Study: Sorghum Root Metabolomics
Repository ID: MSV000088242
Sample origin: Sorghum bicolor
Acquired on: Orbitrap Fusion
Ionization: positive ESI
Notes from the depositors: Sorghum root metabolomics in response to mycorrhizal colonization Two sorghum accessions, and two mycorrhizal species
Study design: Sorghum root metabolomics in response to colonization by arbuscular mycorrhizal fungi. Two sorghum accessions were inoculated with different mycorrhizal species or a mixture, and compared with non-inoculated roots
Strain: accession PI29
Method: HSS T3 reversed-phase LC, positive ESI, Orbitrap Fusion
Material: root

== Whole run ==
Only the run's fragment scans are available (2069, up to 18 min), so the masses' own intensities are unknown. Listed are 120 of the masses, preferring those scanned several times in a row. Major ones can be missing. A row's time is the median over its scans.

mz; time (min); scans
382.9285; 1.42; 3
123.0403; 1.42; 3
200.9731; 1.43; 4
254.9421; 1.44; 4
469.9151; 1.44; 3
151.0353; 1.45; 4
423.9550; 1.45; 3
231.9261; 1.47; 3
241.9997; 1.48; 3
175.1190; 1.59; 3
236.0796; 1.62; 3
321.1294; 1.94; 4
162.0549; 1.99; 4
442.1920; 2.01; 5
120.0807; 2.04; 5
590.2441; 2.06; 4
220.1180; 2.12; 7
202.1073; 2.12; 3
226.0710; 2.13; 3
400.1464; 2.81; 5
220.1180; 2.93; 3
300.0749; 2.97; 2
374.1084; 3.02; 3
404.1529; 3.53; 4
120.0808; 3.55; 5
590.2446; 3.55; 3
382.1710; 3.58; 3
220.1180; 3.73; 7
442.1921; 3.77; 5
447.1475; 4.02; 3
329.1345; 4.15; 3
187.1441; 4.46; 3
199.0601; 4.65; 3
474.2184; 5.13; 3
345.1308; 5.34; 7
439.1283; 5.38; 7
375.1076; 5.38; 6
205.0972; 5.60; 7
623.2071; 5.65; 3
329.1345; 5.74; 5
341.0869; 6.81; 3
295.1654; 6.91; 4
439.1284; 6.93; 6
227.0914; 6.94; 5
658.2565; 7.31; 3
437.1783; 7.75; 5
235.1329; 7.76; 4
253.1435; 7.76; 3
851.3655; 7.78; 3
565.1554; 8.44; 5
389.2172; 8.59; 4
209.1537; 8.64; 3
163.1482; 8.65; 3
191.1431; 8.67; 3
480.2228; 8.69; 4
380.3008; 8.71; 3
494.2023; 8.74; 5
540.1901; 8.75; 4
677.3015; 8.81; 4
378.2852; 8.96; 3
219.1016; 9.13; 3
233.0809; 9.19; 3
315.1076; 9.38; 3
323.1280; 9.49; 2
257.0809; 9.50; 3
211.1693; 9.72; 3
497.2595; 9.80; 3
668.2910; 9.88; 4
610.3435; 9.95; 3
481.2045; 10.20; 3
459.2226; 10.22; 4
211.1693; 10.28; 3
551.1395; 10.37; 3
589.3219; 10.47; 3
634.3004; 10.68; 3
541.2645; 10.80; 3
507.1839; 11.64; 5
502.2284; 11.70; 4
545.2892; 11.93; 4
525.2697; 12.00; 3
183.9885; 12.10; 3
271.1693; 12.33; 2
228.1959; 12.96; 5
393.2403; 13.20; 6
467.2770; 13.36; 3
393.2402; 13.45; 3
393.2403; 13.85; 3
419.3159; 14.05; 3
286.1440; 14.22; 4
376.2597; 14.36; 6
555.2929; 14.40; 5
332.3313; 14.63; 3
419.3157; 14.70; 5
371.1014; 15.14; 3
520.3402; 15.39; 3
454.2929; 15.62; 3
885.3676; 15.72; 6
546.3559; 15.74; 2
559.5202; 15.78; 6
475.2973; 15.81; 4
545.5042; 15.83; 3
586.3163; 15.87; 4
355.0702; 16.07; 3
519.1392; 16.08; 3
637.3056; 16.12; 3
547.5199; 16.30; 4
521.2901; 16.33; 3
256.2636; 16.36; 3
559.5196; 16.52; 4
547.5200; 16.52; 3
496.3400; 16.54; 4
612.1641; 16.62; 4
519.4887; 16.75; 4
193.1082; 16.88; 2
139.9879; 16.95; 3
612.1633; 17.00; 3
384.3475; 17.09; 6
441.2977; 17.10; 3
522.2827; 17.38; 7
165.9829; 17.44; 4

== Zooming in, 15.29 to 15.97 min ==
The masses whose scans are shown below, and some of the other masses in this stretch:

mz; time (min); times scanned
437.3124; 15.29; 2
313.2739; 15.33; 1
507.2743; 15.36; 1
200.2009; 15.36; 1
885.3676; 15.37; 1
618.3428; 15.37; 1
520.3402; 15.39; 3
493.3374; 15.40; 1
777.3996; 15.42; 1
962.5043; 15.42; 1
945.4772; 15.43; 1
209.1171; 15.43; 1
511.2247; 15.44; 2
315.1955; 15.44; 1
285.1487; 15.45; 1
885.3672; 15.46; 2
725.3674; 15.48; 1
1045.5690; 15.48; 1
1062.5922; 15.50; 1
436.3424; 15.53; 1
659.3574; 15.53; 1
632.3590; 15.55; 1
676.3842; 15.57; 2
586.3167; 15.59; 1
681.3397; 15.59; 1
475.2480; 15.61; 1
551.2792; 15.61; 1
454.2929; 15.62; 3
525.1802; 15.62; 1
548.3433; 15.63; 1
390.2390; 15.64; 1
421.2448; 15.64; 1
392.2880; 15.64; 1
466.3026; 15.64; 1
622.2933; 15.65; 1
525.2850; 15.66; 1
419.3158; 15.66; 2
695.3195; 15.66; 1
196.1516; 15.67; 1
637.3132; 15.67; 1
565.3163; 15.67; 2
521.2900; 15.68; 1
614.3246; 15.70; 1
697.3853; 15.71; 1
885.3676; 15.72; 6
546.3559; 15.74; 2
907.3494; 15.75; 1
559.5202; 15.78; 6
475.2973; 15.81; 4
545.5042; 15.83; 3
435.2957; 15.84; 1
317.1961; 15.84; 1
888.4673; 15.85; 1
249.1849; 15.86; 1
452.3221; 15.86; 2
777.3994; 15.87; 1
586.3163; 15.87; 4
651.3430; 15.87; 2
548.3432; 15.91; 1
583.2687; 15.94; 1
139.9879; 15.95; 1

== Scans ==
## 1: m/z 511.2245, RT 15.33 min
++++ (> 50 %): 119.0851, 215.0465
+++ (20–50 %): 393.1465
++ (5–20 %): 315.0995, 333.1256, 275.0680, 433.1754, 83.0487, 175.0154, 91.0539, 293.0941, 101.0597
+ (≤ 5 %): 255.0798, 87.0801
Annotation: Best ion formula, uncertain: C29H36O6P+.
Ranked candidates for C29H35O6P [M+H]+: CC(C)(c1ccccc1)c1ccc(OP2(=O)OCC(CO)(CO)CO2)c(C(C)(C)c2ccccc2)c1 (in silico) (0.10) | none of these (0.90)
Annotated peaks: 433.1754 C23H30O6P+ | 393.1465 C27H21O3+ | 275.0680 C11H16O6P+ | 255.0798 C19H11O+ | 215.0465 C9H12O4P+ | 175.0154 C6H8O4P+ | 119.0851 C9H11+ | 101.0597 C5H9O2+ | 91.0539 C7H7+ | 87.0801 C5H11O+ | 83.0487 C5H7O+

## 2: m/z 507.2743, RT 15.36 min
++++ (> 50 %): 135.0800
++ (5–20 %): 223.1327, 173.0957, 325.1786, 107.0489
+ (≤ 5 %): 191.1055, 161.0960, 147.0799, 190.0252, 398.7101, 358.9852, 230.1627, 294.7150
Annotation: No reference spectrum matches. Ranked ion formulas (unconfirmed): C31H39O6+ 0.90. Under C31H39O6+: fragment formulas: 325.1786 C21H25O3+, 223.1327 C13H19O3+, 191.1055 C12H15O2+, 173.0957 C12H13O+, 161.0960 C11H13O+, 135.0800 C9H11O+, 107.0489 C7H7O+.

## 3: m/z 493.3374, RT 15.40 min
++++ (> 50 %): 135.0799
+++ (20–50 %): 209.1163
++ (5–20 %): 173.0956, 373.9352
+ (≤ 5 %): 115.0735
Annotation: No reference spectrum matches. Ranked ion formulas (unconfirmed): C25H49O9+ 0.73. Top candidate: [M+H]+ of C25H48O9. Under C25H49O9+: peaks explained: 209.1163 C12H17O3+, 173.0956 C12H13O+, 135.0799 C9H11O+.

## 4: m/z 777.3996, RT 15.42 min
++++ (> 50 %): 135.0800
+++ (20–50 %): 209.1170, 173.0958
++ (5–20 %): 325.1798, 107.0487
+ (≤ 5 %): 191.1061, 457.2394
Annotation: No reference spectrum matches. No formula scored well. Fragments with one fitting formula: 135.0800 C9H11O+, 107.0487 C7H7O+.

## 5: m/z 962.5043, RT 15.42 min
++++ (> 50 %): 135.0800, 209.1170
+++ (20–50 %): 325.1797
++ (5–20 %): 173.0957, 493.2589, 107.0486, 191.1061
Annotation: Best ion formula, uncertain: C57H72NO12+. This ion alone may not settle the call.
Annotated peaks: 325.1797 C21H25O3+ | 209.1170 C12H17O3+ | 191.1061 C12H15O2+ | 173.0957 C12H13O+ | 135.0800 C9H11O+ | 107.0486 C7H7O+

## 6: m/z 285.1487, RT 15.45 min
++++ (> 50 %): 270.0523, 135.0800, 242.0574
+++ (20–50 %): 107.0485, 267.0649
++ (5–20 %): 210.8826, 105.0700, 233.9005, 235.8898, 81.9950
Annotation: Best ion formula, uncertain: C18H21O3+. This spectrum alone may not be enough to confirm it.

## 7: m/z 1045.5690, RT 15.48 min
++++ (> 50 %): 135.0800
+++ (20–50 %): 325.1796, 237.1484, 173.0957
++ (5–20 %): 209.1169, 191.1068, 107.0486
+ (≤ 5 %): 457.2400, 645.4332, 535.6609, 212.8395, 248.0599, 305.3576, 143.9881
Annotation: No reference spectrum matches. No formula scored well. Fragments with one fitting formula: 135.0800 C9H11O+, 107.0486 C7H7O+.

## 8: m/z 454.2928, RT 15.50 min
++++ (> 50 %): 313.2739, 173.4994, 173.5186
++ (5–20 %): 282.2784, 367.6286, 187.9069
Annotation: Ion formula C21H45NO7P+; adduct and structure open.

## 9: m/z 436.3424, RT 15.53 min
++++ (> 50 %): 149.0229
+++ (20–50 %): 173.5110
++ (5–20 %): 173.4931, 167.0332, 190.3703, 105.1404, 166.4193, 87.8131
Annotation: Ion formula C26H46NO4+; adduct and structure open. Likely class: Benzene and substituted derivatives.
Ranked candidates for C26H42O4 [M+NH4]+: Dinonyl phthalate, CCCCCCCCCOC(=O)c1ccccc1C(=O)OCCCCCCCCC (0.13) | 2-octadecoxycarbonylbenzoic acid, CCCCCCCCCCCCCCCCCCOC(=O)c1ccccc1C(=O)O (0.05) | 2-(16-methylheptadecan-7-yloxycarbonyl)benzoic acid, CCCCCCC(CCCCCCCCC(C)C)OC(=O)c1ccccc1C(=O)O (0.04) | Octyl decyl phthalate, CCCCCCCCCCOC(=O)c1ccccc1C(=O)OCCCCCCCC (0.04) | 2-(16-methylheptadecan-8-yloxycarbonyl)benzoic acid, CCCCCCCC(CCCCCCCC(C)C)OC(=O)c1ccccc1C(=O)O (0.03) | none of these (0.71)
Annotated peaks: 167.0332 C8H7O4+ | 149.0229 C8H5O3+

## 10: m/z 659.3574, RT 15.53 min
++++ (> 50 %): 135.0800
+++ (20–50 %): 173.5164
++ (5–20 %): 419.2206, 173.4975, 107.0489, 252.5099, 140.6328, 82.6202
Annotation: Ion formula C40H51O8+; adduct and structure open. This ion alone may not settle the call.
Annotated peaks: 419.2206 C27H31O4+ | 135.0800 C9H11O+ | 107.0489 C7H7O+

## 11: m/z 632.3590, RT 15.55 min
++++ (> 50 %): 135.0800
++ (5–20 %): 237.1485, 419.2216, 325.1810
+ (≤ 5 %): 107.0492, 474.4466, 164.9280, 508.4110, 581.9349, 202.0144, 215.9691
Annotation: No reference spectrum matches. Ranked ion formulas (unconfirmed): C33H55NNaO7S+ 0.44. Fragments with one fitting formula: 135.0800 C9H11O+.

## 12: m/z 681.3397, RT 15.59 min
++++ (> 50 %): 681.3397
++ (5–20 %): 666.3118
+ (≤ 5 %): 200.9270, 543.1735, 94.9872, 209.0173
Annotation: Ion formula C40H50NaO8+; adduct and structure open. This ion alone may not settle the call.

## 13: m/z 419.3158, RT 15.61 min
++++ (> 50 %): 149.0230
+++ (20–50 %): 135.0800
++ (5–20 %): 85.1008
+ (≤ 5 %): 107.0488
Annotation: Ion formula C26H43O4+; adduct and structure open. Likely class: Benzene and substituted derivatives.
Annotated peaks: 149.0230 C8H5O3+ | 135.0800 C9H11O+ | 85.1008 C6H13+

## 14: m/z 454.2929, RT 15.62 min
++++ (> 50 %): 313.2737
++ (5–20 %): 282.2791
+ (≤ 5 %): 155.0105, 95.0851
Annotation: Level 3: LPE 16:0 | C21H44NO7P | [M+H]+.
Annotated peaks: 313.2737 C19H37O3+ | 282.2791 C18H36NO+

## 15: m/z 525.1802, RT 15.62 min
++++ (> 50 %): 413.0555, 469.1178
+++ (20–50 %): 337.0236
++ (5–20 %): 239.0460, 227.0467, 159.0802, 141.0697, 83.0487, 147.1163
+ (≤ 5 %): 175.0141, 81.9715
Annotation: Best ion formula, uncertain: C25H35O8P2+.

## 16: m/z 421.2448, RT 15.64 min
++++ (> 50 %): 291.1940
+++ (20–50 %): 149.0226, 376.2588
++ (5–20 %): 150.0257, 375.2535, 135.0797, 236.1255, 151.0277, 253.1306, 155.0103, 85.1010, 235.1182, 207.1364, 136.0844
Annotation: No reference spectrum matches. Ranked ion formulas (unconfirmed): C21H33N4O5+ 0.14. Fragments with one fitting formula: 149.0226 C8H5O3+, 135.0797 C9H11O+, 85.1010 C6H13+.

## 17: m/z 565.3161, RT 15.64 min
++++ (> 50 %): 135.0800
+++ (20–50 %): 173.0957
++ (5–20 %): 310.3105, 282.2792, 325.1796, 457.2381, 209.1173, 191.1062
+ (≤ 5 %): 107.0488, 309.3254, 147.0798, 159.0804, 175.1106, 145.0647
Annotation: C34H45O7+; most likely C34H44O7 as [M+H]+. No structure assigned.
Annotated peaks: 325.1796 C21H25O3+ | 209.1173 C12H17O3+ | 191.1062 C12H15O2+ | 173.0957 C12H13O+ | 147.0798 C10H11O+ | 135.0800 C9H11O+ | 107.0488 C7H7O+

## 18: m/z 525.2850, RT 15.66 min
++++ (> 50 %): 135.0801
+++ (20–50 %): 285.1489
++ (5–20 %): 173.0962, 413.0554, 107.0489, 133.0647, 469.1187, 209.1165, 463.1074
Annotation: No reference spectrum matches. No formula scored well. Fragments with one fitting formula: 135.0801 C9H11O+, 107.0489 C7H7O+.

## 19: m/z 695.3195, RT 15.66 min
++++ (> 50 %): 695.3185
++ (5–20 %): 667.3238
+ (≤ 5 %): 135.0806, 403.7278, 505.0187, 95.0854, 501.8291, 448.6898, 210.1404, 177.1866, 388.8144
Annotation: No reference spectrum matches. No formula scored well. Mass differences fit CO to 667.3238. Fragments with one fitting formula: 95.0854 C7H11+.

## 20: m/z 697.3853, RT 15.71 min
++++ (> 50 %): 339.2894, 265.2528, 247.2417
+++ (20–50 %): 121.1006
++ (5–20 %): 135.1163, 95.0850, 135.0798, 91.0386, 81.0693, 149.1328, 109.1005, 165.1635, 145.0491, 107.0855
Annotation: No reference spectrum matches. No formula scored well. Fragments with one fitting formula: 165.1635 C12H21+, 145.0491 C6H9O4+, 135.1163 C10H15+, 135.0798 C9H11O+, 121.1006 C9H13+, 109.1005 C8H13+, 107.0855 C8H11+, 95.0850 C7H11+, 91.0386 C3H7O3+, 81.0693 C6H9+.

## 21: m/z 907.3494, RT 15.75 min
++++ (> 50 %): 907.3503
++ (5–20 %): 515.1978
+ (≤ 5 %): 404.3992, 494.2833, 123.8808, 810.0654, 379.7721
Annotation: Best ion formula, uncertain: C53H58NaO8P2+. This ion alone may not settle the call.

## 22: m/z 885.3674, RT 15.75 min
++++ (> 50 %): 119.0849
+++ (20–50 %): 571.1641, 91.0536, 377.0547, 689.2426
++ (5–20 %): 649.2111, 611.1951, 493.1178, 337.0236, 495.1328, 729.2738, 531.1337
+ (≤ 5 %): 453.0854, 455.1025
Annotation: [M+H]+ of C53H58O8P2; best candidate, uncertain: CC(C)(c1ccccc1)c1ccc(OP2(=O)OCC3(CO2)COP(=O)(Oc2ccc(C(C)(C)c4ccccc4)cc2C(C)(C)c2ccccc2)OC3)c(C(C)(C)c2ccccc2)c1.
Ranked candidates for C53H58O8P2 [M+H]+: CC(C)(c1ccccc1)c1ccc(OP2(=O)OCC3(CO2)COP(=O)(Oc2ccc(C(C)(C)c4ccccc4)cc2C(C)(C)c2ccccc2)OC3)c(C(C)(C)c2ccccc2)c1 (0.58) | none of these (0.42)
Annotated peaks: 729.2738 C41H47O8P2+ | 531.1337 C33H24O5P+ | 493.1178 C30H22O5P+ | 455.1025 C27H20O5P+ | 453.0854 C20H23O8P2+ | 377.0547 C14H19O8P2+ | 337.0236 C11H15O8P2+ | 119.0849 C9H11+ | 91.0536 C7H7+

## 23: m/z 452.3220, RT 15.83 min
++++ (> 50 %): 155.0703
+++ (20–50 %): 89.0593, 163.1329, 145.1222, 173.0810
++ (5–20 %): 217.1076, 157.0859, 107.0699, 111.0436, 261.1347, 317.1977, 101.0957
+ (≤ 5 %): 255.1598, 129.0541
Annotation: Likely Bis[2-(2-butoxyethoxy)ethyl] hexandioate, CCCCOCCOCCOC(=O)CCCCC(=O)OCCOCCOCCCC (C22H42O8, [M+NH4]+).
Ranked candidates for C22H42O8 [M+NH4]+: Bis[2-(2-butoxyethoxy)ethyl] hexandioate, CCCCOCCOCCOC(=O)CCCCC(=O)OCCOCCOCCCC (0.71) | bis[2-(2-butoxyethoxy)ethyl] 2-propylpropanedioate, CCCCOCCOCCOC(=O)C(CCC)C(=O)OCCOCCOCCCC (0.03) | none of these (0.26)
Annotated peaks: 173.0810 C8H13O4+ | 163.1329 C8H19O3+ | 157.0859 C8H13O3+ | 155.0703 C8H11O3+ | 145.1222 C8H17O2+ | 111.0436 C6H7O2+ | 107.0699 C4H11O3+ | 101.0957 C6H13O+ | 89.0593 C4H9O2+

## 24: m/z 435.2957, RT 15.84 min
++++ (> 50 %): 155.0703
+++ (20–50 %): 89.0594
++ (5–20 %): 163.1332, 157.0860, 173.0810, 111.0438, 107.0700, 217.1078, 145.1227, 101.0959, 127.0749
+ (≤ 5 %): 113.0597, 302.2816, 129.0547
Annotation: Elutes with scan 23, and together they fit one molecule, C22H42O8, as [M+NH4]+ there and [M+H]+ here. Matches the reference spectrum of Bis[2-(2-butoxyethoxy)ethyl] hexandioate. Formula C22H42O8, ion [M+H]+, structure CCCCOCCOCCOC(=O)CCCCC(=O)OCCOCCOCCCC. No standard was run, so an isomer is possible.
Annotated peaks: 173.0810 C8H13O4+ | 163.1332 C8H19O3+ | 157.0860 C8H13O3+ | 155.0703 C8H11O3+ | 145.1227 C8H17O2+ | 129.0547 C6H9O3+ | 127.0749 C7H11O2+ | 113.0597 C6H9O2+ | 111.0438 C6H7O2+ | 107.0700 C4H11O3+ | 101.0959 C6H13O+ | 89.0594 C4H9O2+

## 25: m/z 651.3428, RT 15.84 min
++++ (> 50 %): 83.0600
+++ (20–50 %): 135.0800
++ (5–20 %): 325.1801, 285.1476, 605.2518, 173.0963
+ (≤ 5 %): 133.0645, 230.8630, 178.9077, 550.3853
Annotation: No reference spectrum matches. No formula scored well. Fragments with one fitting formula: 135.0800 C9H11O+, 83.0600 C4H7N2+.

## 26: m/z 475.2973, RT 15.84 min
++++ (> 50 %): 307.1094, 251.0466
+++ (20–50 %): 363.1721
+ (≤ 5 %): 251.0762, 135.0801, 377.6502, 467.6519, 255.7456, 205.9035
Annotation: [M+H]+ of C28H43O4P; best candidate, uncertain: bis(2,4-ditert-butylphenyl) hydrogen phosphate, CC(C)(C)c1ccc(OP(=O)(O)Oc2ccc(C(C)(C)C)cc2C(C)(C)C)c(C(C)(C)C)c1. Likely class: Organic phosphoric acids and derivatives.
Ranked candidates for C28H43O4P [M+H]+: bis(2,4-ditert-butylphenyl) hydrogen phosphate, CC(C)(C)c1ccc(OP(=O)(O)Oc2ccc(C(C)(C)C)cc2C(C)(C)C)c(C(C)(C)C)c1 (0.57) | none of these (0.43)
Annotated peaks: 307.1094 C16H20O4P+ | 251.0466 C12H12O4P+

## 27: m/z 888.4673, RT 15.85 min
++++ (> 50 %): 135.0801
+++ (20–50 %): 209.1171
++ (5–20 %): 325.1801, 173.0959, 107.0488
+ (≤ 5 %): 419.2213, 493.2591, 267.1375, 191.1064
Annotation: Best ion formula, uncertain: C54H66NO10+. This ion alone may not settle the call.
Annotated peaks: 419.2213 C27H31O4+ | 209.1171 C12H17O3+ | 173.0959 C12H13O+ | 135.0801 C9H11O+ | 107.0488 C7H7O+

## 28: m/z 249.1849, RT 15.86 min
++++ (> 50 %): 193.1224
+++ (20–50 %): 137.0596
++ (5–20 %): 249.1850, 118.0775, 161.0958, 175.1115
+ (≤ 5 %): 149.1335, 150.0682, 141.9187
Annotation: Likely 3',5'-Bis(tert-butyl)-4'-hydroxyacetophenone, CC(=O)c1cc(C(C)(C)C)c(O)c(C(C)(C)C)c1 (C16H24O2, [M+H]+).
Ranked candidates for C16H24O2 [M+H]+: 3',5'-Bis(tert-butyl)-4'-hydroxyacetophenone, CC(=O)c1cc(C(C)(C)C)c(O)c(C(C)(C)C)c1 (0.83) | 1-(3,5-dibutyl-4-hydroxyphenyl)ethanone, CCCCc1cc(C(C)=O)cc(CCCC)c1O (0.04) | none of these (0.13)
Annotated peaks: 249.1850 precursor | 193.1224 C12H17O2+ | 175.1115 C12H15O+ | 161.0958 C11H13O+ | 137.0596 C8H9O2+ | 118.0775 C9H10+•

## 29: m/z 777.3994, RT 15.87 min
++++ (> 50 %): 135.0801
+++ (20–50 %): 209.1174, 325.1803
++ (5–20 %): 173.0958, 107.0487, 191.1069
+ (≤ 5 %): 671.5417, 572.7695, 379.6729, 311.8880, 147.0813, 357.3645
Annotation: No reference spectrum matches. No formula scored well. Fragments with one fitting formula: 135.0801 C9H11O+, 107.0487 C7H7O+.

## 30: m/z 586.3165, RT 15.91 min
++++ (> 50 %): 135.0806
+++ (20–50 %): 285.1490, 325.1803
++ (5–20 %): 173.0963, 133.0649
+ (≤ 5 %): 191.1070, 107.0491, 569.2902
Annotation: [M+NH4]+ of C36H40O6; a weak lead is CC(C)(c1ccc(O)cc1)c1ccc(OCC(O)COc2ccc(C(C)(C)c3ccc(OCC4CO4)cc3)cc2)cc1 or something close to it. Likely class: Benzene and substituted derivatives.
Ranked candidates for C36H40O6 [M+NH4]+: CC(C)(c1ccc(O)cc1)c1ccc(OCC(O)COc2ccc(C(C)(C)c3ccc(OCC4CO4)cc3)cc2)cc1 (0.39) | CC1(C)c2ccc(cc2)OCC(O)COc2ccc(cc2)C(C)(C)c2ccc(cc2)OCC(O)COc2ccc1cc2 (0.32) | none of these (0.29)
Annotated peaks: 191.1070 C12H15O2+ | 173.0963 C12H13O+ | 135.0806 C9H11O+ | 133.0649 C9H9O+ | 107.0491 C7H7O+

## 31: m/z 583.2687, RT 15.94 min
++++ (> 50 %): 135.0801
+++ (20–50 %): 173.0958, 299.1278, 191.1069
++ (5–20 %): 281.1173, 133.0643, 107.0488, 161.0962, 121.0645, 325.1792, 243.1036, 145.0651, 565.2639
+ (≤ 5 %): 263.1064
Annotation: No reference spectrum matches. No formula scored well. Fragments with one fitting formula: 135.0801 C9H11O+, 121.0645 C8H9O+, 107.0488 C7H7O+.

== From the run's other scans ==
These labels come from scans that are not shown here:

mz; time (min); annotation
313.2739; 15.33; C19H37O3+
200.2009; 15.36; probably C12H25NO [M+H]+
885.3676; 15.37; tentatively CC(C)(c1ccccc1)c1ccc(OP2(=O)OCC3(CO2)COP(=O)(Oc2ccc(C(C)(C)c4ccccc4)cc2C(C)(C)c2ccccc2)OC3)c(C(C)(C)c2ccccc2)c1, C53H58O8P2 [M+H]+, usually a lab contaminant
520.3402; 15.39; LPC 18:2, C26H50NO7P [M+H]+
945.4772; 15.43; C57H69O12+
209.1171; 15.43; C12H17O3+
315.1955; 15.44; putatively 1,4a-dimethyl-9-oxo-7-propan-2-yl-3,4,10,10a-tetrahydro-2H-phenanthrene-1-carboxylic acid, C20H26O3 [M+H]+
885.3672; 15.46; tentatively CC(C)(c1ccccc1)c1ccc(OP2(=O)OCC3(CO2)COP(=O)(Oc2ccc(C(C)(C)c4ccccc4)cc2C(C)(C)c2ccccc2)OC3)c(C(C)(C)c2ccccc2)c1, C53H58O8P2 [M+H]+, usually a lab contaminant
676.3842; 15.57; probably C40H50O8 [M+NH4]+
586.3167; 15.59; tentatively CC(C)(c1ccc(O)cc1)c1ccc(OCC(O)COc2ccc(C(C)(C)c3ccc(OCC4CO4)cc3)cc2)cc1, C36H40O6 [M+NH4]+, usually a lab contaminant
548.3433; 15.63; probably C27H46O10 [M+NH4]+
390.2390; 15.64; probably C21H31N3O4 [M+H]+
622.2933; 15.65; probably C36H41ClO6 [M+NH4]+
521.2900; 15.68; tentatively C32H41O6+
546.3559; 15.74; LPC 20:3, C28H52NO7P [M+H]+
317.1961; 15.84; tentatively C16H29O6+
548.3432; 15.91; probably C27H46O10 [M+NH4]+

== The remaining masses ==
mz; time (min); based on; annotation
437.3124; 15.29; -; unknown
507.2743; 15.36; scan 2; unknown
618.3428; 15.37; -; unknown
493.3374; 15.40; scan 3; unknown
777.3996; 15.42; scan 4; unknown
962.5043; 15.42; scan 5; tentatively C57H72NO12+
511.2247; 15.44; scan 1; tentatively C29H36O6P+
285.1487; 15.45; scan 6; tentatively C18H21O3+
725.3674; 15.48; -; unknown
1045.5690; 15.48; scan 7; unknown
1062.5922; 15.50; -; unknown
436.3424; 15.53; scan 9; C26H46NO4+
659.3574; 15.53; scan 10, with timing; probably [M+H]+ of the molecule that gives 676.3842 (C40H50O8)
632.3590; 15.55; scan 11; unknown
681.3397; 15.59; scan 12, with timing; probably [M+Na]+ of the molecule that gives 676.3842 (C40H50O8)
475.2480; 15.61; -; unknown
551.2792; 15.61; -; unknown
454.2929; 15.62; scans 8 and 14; LPE 16:0, C21H44NO7P [M+H]+
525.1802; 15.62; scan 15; tentatively C25H35O8P2+
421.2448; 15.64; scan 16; unknown
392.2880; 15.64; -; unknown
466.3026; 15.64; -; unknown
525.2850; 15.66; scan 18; unknown
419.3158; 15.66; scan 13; C26H43O4+
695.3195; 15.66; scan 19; unknown
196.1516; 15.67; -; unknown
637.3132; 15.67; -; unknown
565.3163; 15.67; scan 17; probably C34H44O7 [M+H]+
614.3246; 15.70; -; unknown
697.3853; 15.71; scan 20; unknown
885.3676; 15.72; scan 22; tentatively CC(C)(c1ccccc1)c1ccc(OP2(=O)OCC3(CO2)COP(=O)(Oc2ccc(C(C)(C)c4ccccc4)cc2C(C)(C)c2ccccc2)OC3)c(C(C)(C)c2ccccc2)c1, C53H58O8P2 [M+H]+, usually a lab contaminant
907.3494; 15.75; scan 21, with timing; probably [M+Na]+ of the molecule that gives 885.3676 (C53H58O8P2), usually a lab contaminant
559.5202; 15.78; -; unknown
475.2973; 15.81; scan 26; tentatively bis(2,4-ditert-butylphenyl) hydrogen phosphate, C28H43O4P [M+H]+, usually a lab contaminant
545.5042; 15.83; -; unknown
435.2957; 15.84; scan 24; putatively Bis[2-(2-butoxyethoxy)ethyl] hexandioate, C22H42O8 [M+H]+, usually a lab contaminant
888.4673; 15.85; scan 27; tentatively C54H66NO10+
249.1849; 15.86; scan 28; likely 3',5'-Bis(tert-butyl)-4'-hydroxyacetophenone, C16H24O2 [M+H]+, usually a lab contaminant
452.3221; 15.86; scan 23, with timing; probably [M+NH4]+ of the molecule that gives 435.2957 (putatively Bis[2-(2-butoxyethoxy)ethyl] hexandioate), usually a lab contaminant
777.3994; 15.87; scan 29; unknown
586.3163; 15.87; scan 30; tentatively CC(C)(c1ccc(O)cc1)c1ccc(OCC(O)COc2ccc(C(C)(C)c3ccc(OCC4CO4)cc3)cc2)cc1 or an isomer, C36H40O6 [M+NH4]+, usually a lab contaminant
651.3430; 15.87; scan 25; unknown
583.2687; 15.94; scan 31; unknown
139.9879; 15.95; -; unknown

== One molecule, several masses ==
- At 15.57 min, 3 masses probably come from one molecule, C40H50O8: 676.3842 [M+NH4]+, 659.3574 [M+H]+ and 681.3397 [M+Na]+.
- At 15.72 min, 2 masses probably come from one molecule, tentatively CC(C)(c1ccccc1)c1ccc(OP2(=O)OCC3(CO2)COP(=O)(Oc2ccc(C(C)(C)c4ccccc4)cc2C(C)(C)c2ccccc2)OC3)c(C(C)(C)c2ccccc2)c1 (C53H58O8P2), usually a lab contaminant: 885.3676 [M+H]+ and 907.3494 [M+Na]+.
- At 15.84 min, 2 masses probably come from one molecule, putatively Bis[2-(2-butoxyethoxy)ethyl] hexandioate (C22H42O8), usually a lab contaminant: 435.2957 [M+H]+ and 452.3221 [M+NH4]+.